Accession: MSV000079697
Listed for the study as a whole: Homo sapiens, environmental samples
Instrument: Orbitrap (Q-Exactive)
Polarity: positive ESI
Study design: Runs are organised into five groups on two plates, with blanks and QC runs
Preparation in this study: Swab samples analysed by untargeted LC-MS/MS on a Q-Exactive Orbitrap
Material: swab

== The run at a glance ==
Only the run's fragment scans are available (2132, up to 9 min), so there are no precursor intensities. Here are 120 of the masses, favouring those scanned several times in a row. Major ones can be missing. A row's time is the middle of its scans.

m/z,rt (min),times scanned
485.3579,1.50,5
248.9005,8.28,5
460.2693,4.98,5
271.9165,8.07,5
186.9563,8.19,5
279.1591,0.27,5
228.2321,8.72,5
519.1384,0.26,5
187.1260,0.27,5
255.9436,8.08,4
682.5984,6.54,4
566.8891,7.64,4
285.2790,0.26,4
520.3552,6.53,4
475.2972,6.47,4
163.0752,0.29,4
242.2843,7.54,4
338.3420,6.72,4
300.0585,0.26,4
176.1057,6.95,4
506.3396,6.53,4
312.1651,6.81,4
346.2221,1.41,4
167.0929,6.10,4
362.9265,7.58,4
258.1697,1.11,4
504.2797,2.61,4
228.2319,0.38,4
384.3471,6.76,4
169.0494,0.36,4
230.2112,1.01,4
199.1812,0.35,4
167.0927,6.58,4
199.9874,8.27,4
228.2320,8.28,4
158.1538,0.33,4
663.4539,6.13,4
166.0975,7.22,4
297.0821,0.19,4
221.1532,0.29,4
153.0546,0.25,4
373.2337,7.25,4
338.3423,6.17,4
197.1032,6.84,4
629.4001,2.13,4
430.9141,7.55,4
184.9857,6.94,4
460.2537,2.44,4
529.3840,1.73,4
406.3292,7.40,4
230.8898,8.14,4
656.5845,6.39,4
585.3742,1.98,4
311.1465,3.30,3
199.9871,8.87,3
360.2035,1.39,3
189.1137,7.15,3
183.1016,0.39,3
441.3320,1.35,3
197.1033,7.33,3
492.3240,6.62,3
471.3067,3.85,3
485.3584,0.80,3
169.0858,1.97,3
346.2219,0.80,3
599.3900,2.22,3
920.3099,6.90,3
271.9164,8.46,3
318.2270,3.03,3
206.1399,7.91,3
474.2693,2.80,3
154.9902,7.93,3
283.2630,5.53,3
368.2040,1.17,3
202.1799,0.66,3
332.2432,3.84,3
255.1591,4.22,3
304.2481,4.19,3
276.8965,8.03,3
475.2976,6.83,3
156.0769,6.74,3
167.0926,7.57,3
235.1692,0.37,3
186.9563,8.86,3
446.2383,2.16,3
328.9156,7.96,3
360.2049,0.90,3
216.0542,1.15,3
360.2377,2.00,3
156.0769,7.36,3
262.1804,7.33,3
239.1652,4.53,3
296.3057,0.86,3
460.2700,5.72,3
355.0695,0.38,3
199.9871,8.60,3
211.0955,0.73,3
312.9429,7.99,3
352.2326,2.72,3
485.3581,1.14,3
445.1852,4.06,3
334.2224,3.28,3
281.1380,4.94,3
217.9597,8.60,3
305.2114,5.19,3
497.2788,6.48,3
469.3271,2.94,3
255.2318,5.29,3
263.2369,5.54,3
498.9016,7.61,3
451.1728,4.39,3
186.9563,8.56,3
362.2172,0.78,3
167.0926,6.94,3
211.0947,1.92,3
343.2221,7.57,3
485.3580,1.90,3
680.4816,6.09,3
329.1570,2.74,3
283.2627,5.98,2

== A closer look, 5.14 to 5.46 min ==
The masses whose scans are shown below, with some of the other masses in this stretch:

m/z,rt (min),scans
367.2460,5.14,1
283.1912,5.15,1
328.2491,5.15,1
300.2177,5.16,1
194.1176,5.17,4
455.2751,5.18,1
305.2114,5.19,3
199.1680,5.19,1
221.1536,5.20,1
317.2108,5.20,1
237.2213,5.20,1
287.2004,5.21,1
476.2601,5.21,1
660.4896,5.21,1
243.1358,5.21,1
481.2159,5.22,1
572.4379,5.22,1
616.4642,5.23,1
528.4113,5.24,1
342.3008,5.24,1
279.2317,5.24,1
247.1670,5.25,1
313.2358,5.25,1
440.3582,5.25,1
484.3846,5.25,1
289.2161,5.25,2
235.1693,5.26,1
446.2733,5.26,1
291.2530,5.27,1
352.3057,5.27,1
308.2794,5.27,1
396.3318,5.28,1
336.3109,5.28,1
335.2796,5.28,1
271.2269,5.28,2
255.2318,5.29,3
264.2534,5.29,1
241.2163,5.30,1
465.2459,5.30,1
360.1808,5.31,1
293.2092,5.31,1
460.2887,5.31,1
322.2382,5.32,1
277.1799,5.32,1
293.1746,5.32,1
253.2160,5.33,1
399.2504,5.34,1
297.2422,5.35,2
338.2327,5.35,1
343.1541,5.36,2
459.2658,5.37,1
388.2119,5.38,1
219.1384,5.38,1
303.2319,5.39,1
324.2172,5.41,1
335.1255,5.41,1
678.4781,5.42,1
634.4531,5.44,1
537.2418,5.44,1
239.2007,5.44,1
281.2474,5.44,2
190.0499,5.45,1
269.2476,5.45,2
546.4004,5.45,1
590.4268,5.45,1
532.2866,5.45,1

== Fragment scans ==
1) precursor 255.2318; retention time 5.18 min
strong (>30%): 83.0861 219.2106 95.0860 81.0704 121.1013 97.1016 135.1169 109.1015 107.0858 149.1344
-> Ion formula C16H31O2+; adduct and structure open. (p = 1.00). Class: Fatty Acyls.
Peak assignments: 81.0704 C6H9+; 83.0861 C6H11+; 95.0860 C7H11+; 97.1016 C7H13+; 107.0858 C8H11+; 109.1015 C8H13+; 121.1013 C9H13+; 135.1169 C10H15+; 219.2106 C16H27+

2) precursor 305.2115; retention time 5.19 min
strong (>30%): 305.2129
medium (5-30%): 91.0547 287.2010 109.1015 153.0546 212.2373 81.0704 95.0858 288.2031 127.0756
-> Ion formula C19H29O3+; adduct and structure open. (p = 1.00).
Peak assignments: 81.0704 C6H9+; 91.0547 C7H7+; 95.0858 C7H11+; 109.1015 C8H13+; 127.0756 C7H11O2+; 153.0546 C8H9O3+; 287.2010 C19H27O2+; 305.2129 precursor

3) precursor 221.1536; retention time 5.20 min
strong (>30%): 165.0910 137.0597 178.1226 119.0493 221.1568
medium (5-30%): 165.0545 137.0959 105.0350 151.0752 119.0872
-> Ion C14H21O2+, likely [M+H]+ of C14H20O2; structure open. (p = 0.76).
Peak assignments: 119.0493 C8H7O+; 137.0597 C8H9O2+; 137.0959 C9H13O+; 151.0752 C9H11O2+; 165.0910 C10H13O2+

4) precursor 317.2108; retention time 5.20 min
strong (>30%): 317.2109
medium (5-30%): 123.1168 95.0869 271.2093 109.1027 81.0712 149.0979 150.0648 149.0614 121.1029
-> Ion formula C20H29O3+; adduct and structure open.

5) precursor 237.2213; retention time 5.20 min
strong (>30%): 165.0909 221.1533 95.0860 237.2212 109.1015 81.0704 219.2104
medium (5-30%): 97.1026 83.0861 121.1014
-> Ion formula C16H29O+; adduct and structure open. (p = 1.00).
Candidates for C16H28O [M+H]+, with the chance of each: 0.09 Isobornyl cyclohexanol, CC1C2CC(CC2C2CCCC(O)C2)C1(C)C; 0.91 other
Peak assignments: 81.0704 C6H9+; 83.0861 C6H11+; 95.0860 C7H11+; 109.1015 C8H13+; 121.1014 C9H13+; 219.2104 C16H27+; 237.2212 precursor

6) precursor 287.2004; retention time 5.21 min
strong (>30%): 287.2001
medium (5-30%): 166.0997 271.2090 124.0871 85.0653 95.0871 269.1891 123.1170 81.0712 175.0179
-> Ion formula probably C19H27O2+.

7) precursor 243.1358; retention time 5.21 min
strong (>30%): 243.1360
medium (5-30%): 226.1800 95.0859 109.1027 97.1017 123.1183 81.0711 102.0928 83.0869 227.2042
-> Comes out with scan 3, and the two masses fit one molecule, C14H20O2, as [M+H]+ there and [M+Na]+ here. That would make the ion C14H20NaO2+.

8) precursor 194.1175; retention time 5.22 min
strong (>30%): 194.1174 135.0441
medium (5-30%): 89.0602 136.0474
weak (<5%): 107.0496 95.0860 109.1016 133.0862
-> Ion formula C11H16NO2+; adduct and structure open. (p = 0.99).
Peak assignments: 95.0860 C7H11+; 107.0496 C7H7O+; 109.1016 C8H13+; 135.0441 C8H7O2+; 194.1174 precursor

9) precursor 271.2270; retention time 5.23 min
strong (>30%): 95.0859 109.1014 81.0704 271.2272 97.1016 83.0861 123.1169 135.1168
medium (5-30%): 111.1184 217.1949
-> Ion C16H31O3+, likely [M+H]+ of C16H30O3; structure open. (p = 0.92).
Peak assignments: 81.0704 C6H9+; 83.0861 C6H11+; 95.0859 C7H11+; 97.1016 C7H13+; 109.1014 C8H13+; 135.1168 C10H15+; 217.1949 C16H25+; 271.2272 precursor

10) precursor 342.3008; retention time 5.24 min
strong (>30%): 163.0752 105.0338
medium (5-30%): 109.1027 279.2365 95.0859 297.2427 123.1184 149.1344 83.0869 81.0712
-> Ion formula probably C20H40NO3+. Another ion of the same compound would help confirm this.

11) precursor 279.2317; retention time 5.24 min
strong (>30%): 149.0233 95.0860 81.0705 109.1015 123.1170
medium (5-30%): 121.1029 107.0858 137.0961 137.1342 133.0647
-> Low-mass fragments fit 109.1015 C8H13+, 107.0858 C8H11+, 95.0860 C7H11+, 81.0705 C6H9+. No formula scored well. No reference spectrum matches.

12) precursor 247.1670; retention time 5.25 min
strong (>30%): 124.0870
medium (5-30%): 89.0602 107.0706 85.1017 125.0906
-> Ion formula probably C12H19N6+. A better scan would help confirm this. (p = 0.72).
Peak assignments: 85.1017 C6H13+; 124.0870 C6H10N3+

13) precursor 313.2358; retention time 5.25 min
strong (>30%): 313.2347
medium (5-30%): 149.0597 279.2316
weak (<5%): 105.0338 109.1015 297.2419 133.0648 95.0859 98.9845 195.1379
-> Low-mass fragments fit 109.1015 C8H13+, 95.0859 C7H11+. No formula scored well. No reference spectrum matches.

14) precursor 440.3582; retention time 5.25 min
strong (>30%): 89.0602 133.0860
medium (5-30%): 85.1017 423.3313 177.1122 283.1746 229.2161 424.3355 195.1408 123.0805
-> Tentatively CCCCCCCCCCOCCOCCOCCOCCOCCOCCO or a related isomer (C22H46O7, [M+NH4]+). (p = 0.51). Class: Organooxygen compounds.
Candidates for C22H46O7 [M+NH4]+, with the chance of each: 0.40 CCCCCCCCCCOCCOCCOCCOCCOCCOCCO; 0.06 CC(C)CCCCCCCOCCOCCOCCOCCOCCOCCO; 0.54 other
Peak assignments: 85.1017 C6H13+; 89.0602 C4H9O2+; 123.0805 C8H11O+; 133.0860 C6H13O3+; 177.1122 C8H17O4+; 229.2161 C14H29O2+; 283.1746 C12H27O7+; 423.3313 C22H47O7+

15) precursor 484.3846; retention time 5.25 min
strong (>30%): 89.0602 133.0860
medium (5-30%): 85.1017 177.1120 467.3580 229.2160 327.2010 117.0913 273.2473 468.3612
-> Tentatively CCCCCCCCCCOCCOCCOCCOCCOCCOCCOCCO or a related isomer (C24H50O8, [M+NH4]+). (p = 0.51). Class: Organooxygen compounds.
Peak assignments: 85.1017 C6H13+; 89.0602 C4H9O2+; 117.0913 C6H13O2+; 133.0860 C6H13O3+; 177.1120 C8H17O4+; 229.2160 C14H29O2+; 327.2010 C14H31O8+; 467.3580 C24H51O8+

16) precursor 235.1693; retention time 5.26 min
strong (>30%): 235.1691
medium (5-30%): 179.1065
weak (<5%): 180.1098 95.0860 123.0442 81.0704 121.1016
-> [M+H]+ of C15H22O2, probably 3,5-Ditert-butyl-4-hydroxybenzaldehyde, CC(C)(C)c1cc(C=O)cc(C(C)(C)C)c1O. (p = 0.89).
Candidates for C15H22O2 [M+H]+, with the chance of each: 0.89 3,5-Ditert-butyl-4-hydroxybenzaldehyde, CC(C)(C)c1cc(C=O)cc(C(C)(C)C)c1O; 0.05 3,5-Di-tert-butylsalicylaldehyde, CC(C)(C)c1cc(C=O)c(O)c(C(C)(C)C)c1; 0.06 other
Peak assignments: 81.0704 C6H9+; 95.0860 C7H11+; 121.1016 C9H13+; 123.0442 C7H7O2+; 179.1065 C11H15O2+ from *c1cc(C=O)cc(C(C)(C)C)c1O; 235.1691 precursor

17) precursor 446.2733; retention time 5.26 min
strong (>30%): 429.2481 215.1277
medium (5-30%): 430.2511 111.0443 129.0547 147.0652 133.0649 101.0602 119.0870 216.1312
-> Ion formula C22H40NO8+; adduct and structure open. (p = 1.00).
Peak assignments: 101.0602 C5H9O2+; 111.0443 C6H7O2+; 129.0547 C6H9O3+; 133.0649 C9H9O+; 147.0652 C6H11O4+; 215.1277 C11H19O4+; 429.2481 C22H37O8+

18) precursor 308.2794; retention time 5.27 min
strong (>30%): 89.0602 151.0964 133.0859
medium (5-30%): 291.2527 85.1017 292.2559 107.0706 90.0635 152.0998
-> Tentatively 2-[2-(2-decoxyethoxy)ethoxy]ethanol, CCCCCCCCCCOCCOCCOCCO or a related isomer (C16H34O4, [M+NH4]+). (p = 0.56). Class: Organooxygen compounds.
Peak assignments: 85.1017 C6H13+; 107.0706 C4H11O3+; 151.0964 C6H15O4+; 291.2527 C16H35O4+

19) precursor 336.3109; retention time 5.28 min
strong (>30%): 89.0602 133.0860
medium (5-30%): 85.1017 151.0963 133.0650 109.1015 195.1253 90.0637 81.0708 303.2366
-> Likely Triethylene Glycol Monododecyl Ether, CCCCCCCCCCCCOCCOCCOCCO or a close isomer (C18H38O4, [M+NH4]+). (p = 0.84).
Candidates for C18H38O4 [M+NH4]+, with the chance of each: 0.42 Triethylene Glycol Monododecyl Ether, CCCCCCCCCCCCOCCOCCOCCO; 0.58 other
Peak assignments: 81.0708 C6H9+; 85.1017 C6H13+; 109.1015 C8H13+; 151.0963 C6H15O4+

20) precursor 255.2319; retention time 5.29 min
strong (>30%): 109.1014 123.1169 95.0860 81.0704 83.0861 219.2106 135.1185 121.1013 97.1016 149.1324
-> Ion formula C16H31O2+; adduct and structure open. (p = 1.00).
Peak assignments: 81.0704 C6H9+; 83.0861 C6H11+; 95.0860 C7H11+; 97.1016 C7H13+; 109.1014 C8H13+; 121.1013 C9H13+; 219.2106 C16H27+

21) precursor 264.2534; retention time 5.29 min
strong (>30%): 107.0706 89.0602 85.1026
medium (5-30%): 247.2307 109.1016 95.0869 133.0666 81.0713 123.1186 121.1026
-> Low-mass fragments fit 107.0706 C4H11O3+. No formula scored well. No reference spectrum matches.

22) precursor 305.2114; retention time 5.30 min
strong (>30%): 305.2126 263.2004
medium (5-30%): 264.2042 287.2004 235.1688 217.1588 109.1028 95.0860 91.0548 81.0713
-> Ion formula C19H29O3+; adduct and structure open. (p = 1.00).
Candidates for C19H28O3 [M+H]+, with the chance of each: 0.10 11-Ketoandrosterone, CC12CC(=O)C3C(CCC4CC(O)CCC43C)C1CCC2=O; 0.07 CC1=CCCC2C1(C)CCC(C)C2(C)CC(C=O)=CC(=O)O; 0.83 other
Peak assignments: 91.0548 C7H7+; 95.0860 C7H11+; 217.1588 C15H21O+; 235.1688 C15H23O2+; 263.2004 C17H27O2+; 287.2004 C19H27O2+; 305.2126 precursor

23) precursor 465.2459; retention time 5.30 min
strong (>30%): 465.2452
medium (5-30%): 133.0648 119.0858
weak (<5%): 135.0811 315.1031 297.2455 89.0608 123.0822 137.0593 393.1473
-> Ion C23H38NaO8+, likely [M+Na]+ of C23H38O8; structure open. Another ion of the same compound would help confirm this. (p = 0.90).
Peak assignments: 89.0608 C4H9O2+; 119.0858 C9H11+; 133.0648 C9H9O+; 135.0811 C9H11O+; 137.0593 C8H9O2+; 465.2452 precursor

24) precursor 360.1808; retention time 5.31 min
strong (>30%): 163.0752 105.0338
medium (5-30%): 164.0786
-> [M+NH4]+ of C20H22O5; best candidate, uncertain: Di(propylene glycol) dibenzoate, CC(COCC(C)OC(=O)c1ccccc1)OC(=O)c1ccccc1. (p = 0.63). Class: Benzene and substituted derivatives.
Candidates for C20H22O5 [M+NH4]+, with the chance of each: 0.63 Di(propylene glycol) dibenzoate, CC(COCC(C)OC(=O)c1ccccc1)OC(=O)c1ccccc1; 0.14 2-(2-benzoyloxypropoxy)propyl benzoate, CC(COC(=O)c1ccccc1)OCC(C)OC(=O)c1ccccc1; 0.06 2-(1-benzoyloxypropan-2-yloxy)propyl benzoate, CC(COC(=O)c1ccccc1)OC(C)COC(=O)c1ccccc1; 0.04 3-(3-benzoyloxypropoxy)propyl benzoate, O=C(OCCCOCCCOC(=O)c1ccccc1)c1ccccc1; 0.13 other
Peak assignments: 105.0338 C7H5O+; 163.0752 C10H11O2+

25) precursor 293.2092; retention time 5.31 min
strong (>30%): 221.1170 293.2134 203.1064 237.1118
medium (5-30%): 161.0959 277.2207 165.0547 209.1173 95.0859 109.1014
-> Elutes with scan 9, and together they fit one molecule, C16H30O3, as [M+H]+ there and [M+Na]+ here. Without that clue: Low-mass fragments fit 109.1014 C8H13+, 95.0859 C7H11+. No formula scored well. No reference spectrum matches.

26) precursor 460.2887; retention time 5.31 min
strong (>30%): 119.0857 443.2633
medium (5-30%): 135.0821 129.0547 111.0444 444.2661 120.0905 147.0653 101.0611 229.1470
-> Elutes with scan 23, and the two masses fit one molecule, C23H38O8, as [M+Na]+ there and [M+NH4]+ here. The ion is then C23H42NO8+.
Candidates for C23H38O8 [M+NH4]+, with the chance of each: 0.17 CC1(C)COC(=O)CCCCC(=O)OCCCCCCOC(=O)CCCCC(=O)OC1; 0.10 CC1(C)CCOC(=O)CCCCC(=O)OCC(C)(C)COC(=O)CCCCC(=O)OC1 (in silico); 0.73 other
Peak assignments: 111.0444 C6H7O2+; 119.0857 C9H11+; 129.0547 C6H9O3+; 147.0653 C6H11O4+; 443.2633 C23H39O8+

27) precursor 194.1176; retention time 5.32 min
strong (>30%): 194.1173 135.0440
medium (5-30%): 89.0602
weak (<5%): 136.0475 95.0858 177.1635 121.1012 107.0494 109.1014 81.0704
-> Ion formula C11H16NO2+; adduct and structure open. (p = 1.00).
Candidates for C11H16NO2 [M]+, with the chance of each: 0.09 (4-carboxyphenyl)methyl-trimethylazanium, C[N+](C)(C)Cc1ccc(C(=O)O)cc1; 0.05 C[N+](C)(C)CC(=O)c1ccc(O)cc1 (in silico); 0.86 other
Peak assignments: 81.0704 C6H9+; 95.0858 C7H11+; 107.0494 C7H7O+; 109.1014 C8H13+; 121.1012 C9H13+; 135.0440 C8H7O2+; 194.1173 precursor

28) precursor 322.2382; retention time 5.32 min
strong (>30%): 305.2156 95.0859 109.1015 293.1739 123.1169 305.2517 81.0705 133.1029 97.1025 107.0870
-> Ion formula probably C19H32NO3+. Another ion of the same compound would help confirm this.

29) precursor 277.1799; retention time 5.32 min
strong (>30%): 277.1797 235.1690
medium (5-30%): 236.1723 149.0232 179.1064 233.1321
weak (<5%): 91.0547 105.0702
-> Ion C17H25O3+, likely [M+H]+ of C17H24O3; structure open. (p = 0.86).
Candidates for C17H24O3 [M+H]+, with the chance of each: 0.17 (2,6-ditert-butyl-4-formylphenyl) acetate, CC(=O)Oc1c(C(C)(C)C)cc(C=O)cc1C(C)(C)C; 0.03 (2,4-ditert-butyl-6-formylphenyl) acetate, CC(=O)Oc1c(C=O)cc(C(C)(C)C)cc1C(C)(C)C; 0.80 other
Peak assignments: 91.0547 C7H7+; 105.0702 C8H9+; 149.0232 C8H5O3+; 179.1064 C11H15O2+; 235.1690 C15H23O2+; 277.1797 precursor

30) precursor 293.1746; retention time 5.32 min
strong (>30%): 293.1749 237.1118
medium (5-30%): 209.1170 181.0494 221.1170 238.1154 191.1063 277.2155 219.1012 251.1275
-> Ion formula C17H25O4+; adduct and structure open. (p = 1.00).
Peak assignments: 181.0494 C9H9O4+; 191.1063 C12H15O2+; 209.1170 C12H17O3+; 219.1012 C13H15O3+; 221.1170 C13H17O3+; 237.1118 C13H17O4+; 251.1275 C14H19O4+; 293.1749 precursor

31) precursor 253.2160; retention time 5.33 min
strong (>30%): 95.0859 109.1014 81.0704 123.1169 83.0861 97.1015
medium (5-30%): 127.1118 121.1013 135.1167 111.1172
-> Comes out with scan 9, and the two masses fit one molecule, C16H30O3, as [M+H]+ there and [M+H-H2O]+ here. So this ion is probably C16H29O2+.
Peak assignments: 81.0704 C6H9+; 83.0861 C6H11+; 95.0859 C7H11+; 97.1015 C7H13+; 109.1014 C8H13+; 111.1172 C8H15+; 121.1013 C9H13+; 135.1167 C10H15+

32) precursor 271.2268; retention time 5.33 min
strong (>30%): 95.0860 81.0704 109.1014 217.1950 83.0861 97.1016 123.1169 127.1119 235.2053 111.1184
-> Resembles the [M+H]+ spectrum of FA 18:2;O (m/z 297.2424); the precursor differs by -C2H2. (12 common, 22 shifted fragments) That gives C16H30O3 ([M+H]+). The formula is firmer than the structure.
Peak assignments: 81.0704 C6H9+; 83.0861 C6H11+; 95.0860 C7H11+; 97.1016 C7H13+; 109.1014 C8H13+; 127.1119 C8H15O+; 217.1950 C16H25+; 235.2053 C16H27O+

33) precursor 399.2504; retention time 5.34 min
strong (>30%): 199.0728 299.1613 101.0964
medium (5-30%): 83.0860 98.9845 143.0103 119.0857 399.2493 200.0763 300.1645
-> [M+H]+ of C18H39O7P. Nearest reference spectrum Tri(butoxyethyl)phosphate, CCCCOCCOP(=O)(OCCOCCCC)OCCOCCCC; the fit is partial, so an isomer is as likely. Compound class: Organic acids and derivatives / Organic phosphoric acids and derivatives.
Peak assignments: 83.0860 C6H11+; 98.9845 H4O4P+; 101.0964 C6H13O+; 143.0103 C2H8O5P+; 199.0728 C6H16O5P+; 299.1613 C12H28O6P+; 399.2493 precursor

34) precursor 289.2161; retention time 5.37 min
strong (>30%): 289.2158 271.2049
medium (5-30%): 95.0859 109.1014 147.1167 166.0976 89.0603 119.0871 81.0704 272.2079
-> Ion formula C19H29O2+; adduct and structure open. (p = 1.00).
Candidates, with the chance of each: 0.07 androstanedione, CC12CCC3C(CCC4CC(=O)CCC43C)C1CCC2=O as [M+H]+; 0.04 CC12CCC3C(CCC4CCCC(=O)C43C)C1CCC2=O as [M+H]+; 0.03 Oxandrolone, CC12COC(=O)CC1CCC1C2CCC2(C)C1CCC2(C)O as [M+H-H2O]+; 0.86 other
Peak assignments: 81.0704 C6H9+; 95.0859 C7H11+; 109.1014 C8H13+; 147.1167 C11H15+; 271.2049 C19H27O+; 289.2158 precursor

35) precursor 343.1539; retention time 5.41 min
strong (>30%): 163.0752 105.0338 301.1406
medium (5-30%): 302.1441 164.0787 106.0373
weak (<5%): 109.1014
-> Elutes with scan 24, and together they fit one molecule, C20H22O5, as [M+NH4]+ there and [M+H]+ here. [M+H]+ of C20H22O5; best candidate, uncertain: Di(propylene glycol) dibenzoate, CC(COCC(C)OC(=O)c1ccccc1)OC(=O)c1ccccc1. (p = 0.66). Class: Benzene and substituted derivatives.
Candidates for C20H22O5 [M+H]+, with the chance of each: 0.66 Di(propylene glycol) dibenzoate, CC(COCC(C)OC(=O)c1ccccc1)OC(=O)c1ccccc1; 0.09 2-(2-benzoyloxypropoxy)propyl benzoate, CC(COC(=O)c1ccccc1)OCC(C)OC(=O)c1ccccc1; 0.08 3-(3-benzoyloxypropoxy)propyl benzoate, O=C(OCCCOCCCOC(=O)c1ccccc1)c1ccccc1; 0.08 2-(1-benzoyloxypropan-2-yloxy)propyl benzoate, CC(COC(=O)c1ccccc1)OC(C)COC(=O)c1ccccc1; 0.09 other
Peak assignments: 105.0338 C7H5O+; 109.1014 C8H13+; 163.0752 C10H11O2+

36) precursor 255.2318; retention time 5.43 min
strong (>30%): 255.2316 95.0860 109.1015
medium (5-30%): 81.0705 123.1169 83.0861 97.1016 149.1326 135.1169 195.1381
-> Ion formula C16H31O2+; adduct and structure open. (p = 1.00).
Peak assignments: 81.0705 C6H9+; 83.0861 C6H11+; 95.0860 C7H11+; 97.1016 C7H13+; 109.1015 C8H13+; 135.1169 C10H15+; 255.2316 precursor

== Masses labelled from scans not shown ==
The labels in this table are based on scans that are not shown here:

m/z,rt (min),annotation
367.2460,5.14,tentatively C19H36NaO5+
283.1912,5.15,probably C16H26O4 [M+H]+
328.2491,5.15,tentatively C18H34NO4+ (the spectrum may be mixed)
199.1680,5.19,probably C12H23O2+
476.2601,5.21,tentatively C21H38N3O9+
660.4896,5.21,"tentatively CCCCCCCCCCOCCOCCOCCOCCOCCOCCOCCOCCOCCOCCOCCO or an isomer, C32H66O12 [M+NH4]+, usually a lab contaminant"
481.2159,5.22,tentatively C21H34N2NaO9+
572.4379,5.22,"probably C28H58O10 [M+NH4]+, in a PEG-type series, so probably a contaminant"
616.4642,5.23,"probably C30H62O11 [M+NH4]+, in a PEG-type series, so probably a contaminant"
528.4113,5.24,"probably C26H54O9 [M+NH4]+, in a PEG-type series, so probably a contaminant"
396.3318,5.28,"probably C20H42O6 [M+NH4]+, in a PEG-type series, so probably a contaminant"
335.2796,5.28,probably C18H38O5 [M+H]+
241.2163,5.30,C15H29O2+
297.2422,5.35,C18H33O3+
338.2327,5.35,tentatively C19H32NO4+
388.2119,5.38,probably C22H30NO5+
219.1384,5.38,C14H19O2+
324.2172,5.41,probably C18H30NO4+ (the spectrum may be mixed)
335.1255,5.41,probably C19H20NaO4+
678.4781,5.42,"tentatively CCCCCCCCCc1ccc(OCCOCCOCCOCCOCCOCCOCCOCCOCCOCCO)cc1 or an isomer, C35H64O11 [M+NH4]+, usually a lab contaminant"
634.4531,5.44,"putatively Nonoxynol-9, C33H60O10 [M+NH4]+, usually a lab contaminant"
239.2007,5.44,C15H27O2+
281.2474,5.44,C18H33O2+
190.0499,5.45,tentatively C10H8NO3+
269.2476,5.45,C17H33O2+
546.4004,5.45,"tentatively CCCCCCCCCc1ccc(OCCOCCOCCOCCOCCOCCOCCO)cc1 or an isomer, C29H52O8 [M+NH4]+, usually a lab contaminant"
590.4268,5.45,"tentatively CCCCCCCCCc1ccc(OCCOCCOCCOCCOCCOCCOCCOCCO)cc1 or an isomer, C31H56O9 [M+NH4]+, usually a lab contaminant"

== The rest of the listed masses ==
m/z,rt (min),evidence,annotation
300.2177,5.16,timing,probably [M+NH4]+ of the molecule that gives 283.1912 (C16H26O4)
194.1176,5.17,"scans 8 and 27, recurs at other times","C11H16NO2+ (perhaps background, or a peak's tail)"
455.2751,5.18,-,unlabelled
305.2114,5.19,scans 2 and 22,C19H29O3+
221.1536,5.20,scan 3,probably C14H20O2 [M+H]+
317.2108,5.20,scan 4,probably C20H29O3+
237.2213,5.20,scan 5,C16H29O+
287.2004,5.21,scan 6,tentatively C19H27O2+
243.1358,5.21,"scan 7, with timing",probably [M+Na]+ of the molecule that gives 221.1536 (C14H20O2)
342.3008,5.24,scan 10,tentatively C20H40NO3+
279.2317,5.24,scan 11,unlabelled
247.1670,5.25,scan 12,tentatively C12H19N6+
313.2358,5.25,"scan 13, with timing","probably [M+Na]+ of the molecule that gives 308.2794 (tentatively 2-[2-(2-decoxyethoxy)ethoxy]ethanol or an isomer), usually a lab contaminant"
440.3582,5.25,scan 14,"tentatively CCCCCCCCCCOCCOCCOCCOCCOCCOCCO or an isomer, C22H46O7 [M+NH4]+, usually a lab contaminant"
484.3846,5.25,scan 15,"tentatively CCCCCCCCCCOCCOCCOCCOCCOCCOCCOCCO or an isomer, C24H50O8 [M+NH4]+, usually a lab contaminant"
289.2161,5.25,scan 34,C19H29O2+
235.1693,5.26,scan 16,"likely 3,5-Ditert-butyl-4-hydroxybenzaldehyde, C15H22O2 [M+H]+, usually a lab contaminant"
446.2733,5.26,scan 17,C22H40NO8+
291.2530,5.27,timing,"probably [M+H]+ of the molecule that gives 308.2794 (tentatively 2-[2-(2-decoxyethoxy)ethoxy]ethanol or an isomer), usually a lab contaminant"
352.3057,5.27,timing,probably [M+NH4]+ of the molecule that gives 335.2796 (C18H38O5)
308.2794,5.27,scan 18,"tentatively 2-[2-(2-decoxyethoxy)ethoxy]ethanol or an isomer, C16H34O4 [M+NH4]+, usually a lab contaminant"
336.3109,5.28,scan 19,"likely Triethylene Glycol Monododecyl Ether or an isomer, C18H38O4 [M+NH4]+, usually a lab contaminant"
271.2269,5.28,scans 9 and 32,probably C16H30O3 [M+H]+
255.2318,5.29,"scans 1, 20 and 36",C16H31O2+
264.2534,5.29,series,"probably an ethoxylated polymer, one of a series with steps of C2H4O"
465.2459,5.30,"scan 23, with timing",probably [M+Na]+ of the molecule that gives 460.2887 (C23H38O8)
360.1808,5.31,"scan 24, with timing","probably [M+NH4]+ of the molecule that gives 343.1541 (tentatively Di(propylene glycol) dibenzoate), usually a lab contaminant"
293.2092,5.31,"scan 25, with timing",probably [M+Na]+ of the molecule that gives 271.2269 (C16H30O3)
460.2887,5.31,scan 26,probably C23H38O8 [M+NH4]+
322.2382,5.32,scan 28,tentatively C19H32NO3+
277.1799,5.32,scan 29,probably C17H24O3 [M+H]+
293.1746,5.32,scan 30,C17H25O4+
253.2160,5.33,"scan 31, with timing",probably [M+H-H2O]+ of the molecule that gives 271.2269 (C16H30O3)
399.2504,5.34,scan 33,"tentatively Tri(butoxyethyl)phosphate or an isomer, C18H39O7P [M+H]+, usually a lab contaminant"
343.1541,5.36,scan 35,"tentatively Di(propylene glycol) dibenzoate, C20H22O5 [M+H]+, usually a lab contaminant"
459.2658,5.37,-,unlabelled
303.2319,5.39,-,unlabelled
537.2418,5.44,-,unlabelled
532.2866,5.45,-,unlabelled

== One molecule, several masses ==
- At 5.15 min, 2 masses probably come from one molecule, C16H26O4: 283.1912 [M+H]+ and 300.2177 [M+NH4]+.
- At 5.20 min, 2 masses probably come from one molecule, C14H20O2: 221.1536 [M+H]+ and 243.1358 [M+Na]+.
- At 5.27 min, 3 masses probably come from one molecule, tentatively 2-[2-(2-decoxyethoxy)ethoxy]ethanol or an isomer (C16H34O4), usually a lab contaminant: 308.2794 [M+NH4]+, 291.2530 [M+H]+ and 313.2358 [M+Na]+.
- At 5.28 min, 2 masses probably come from one molecule, C18H38O5: 335.2796 [M+H]+ and 352.3057 [M+NH4]+.
- At 5.28 min, 3 masses probably come from one molecule, C16H30O3: 271.2269 [M+H]+, 293.2092 [M+Na]+ and 253.2160 [M+H-H2O]+.
- At 5.31 min, 2 masses probably come from one molecule, C23H38O8: 460.2887 [M+NH4]+ and 465.2459 [M+Na]+.
- At 5.36 min, 2 masses probably come from one molecule, tentatively Di(propylene glycol) dibenzoate (C20H22O5), usually a lab contaminant: 343.1541 [M+H]+ and 360.1808 [M+NH4]+.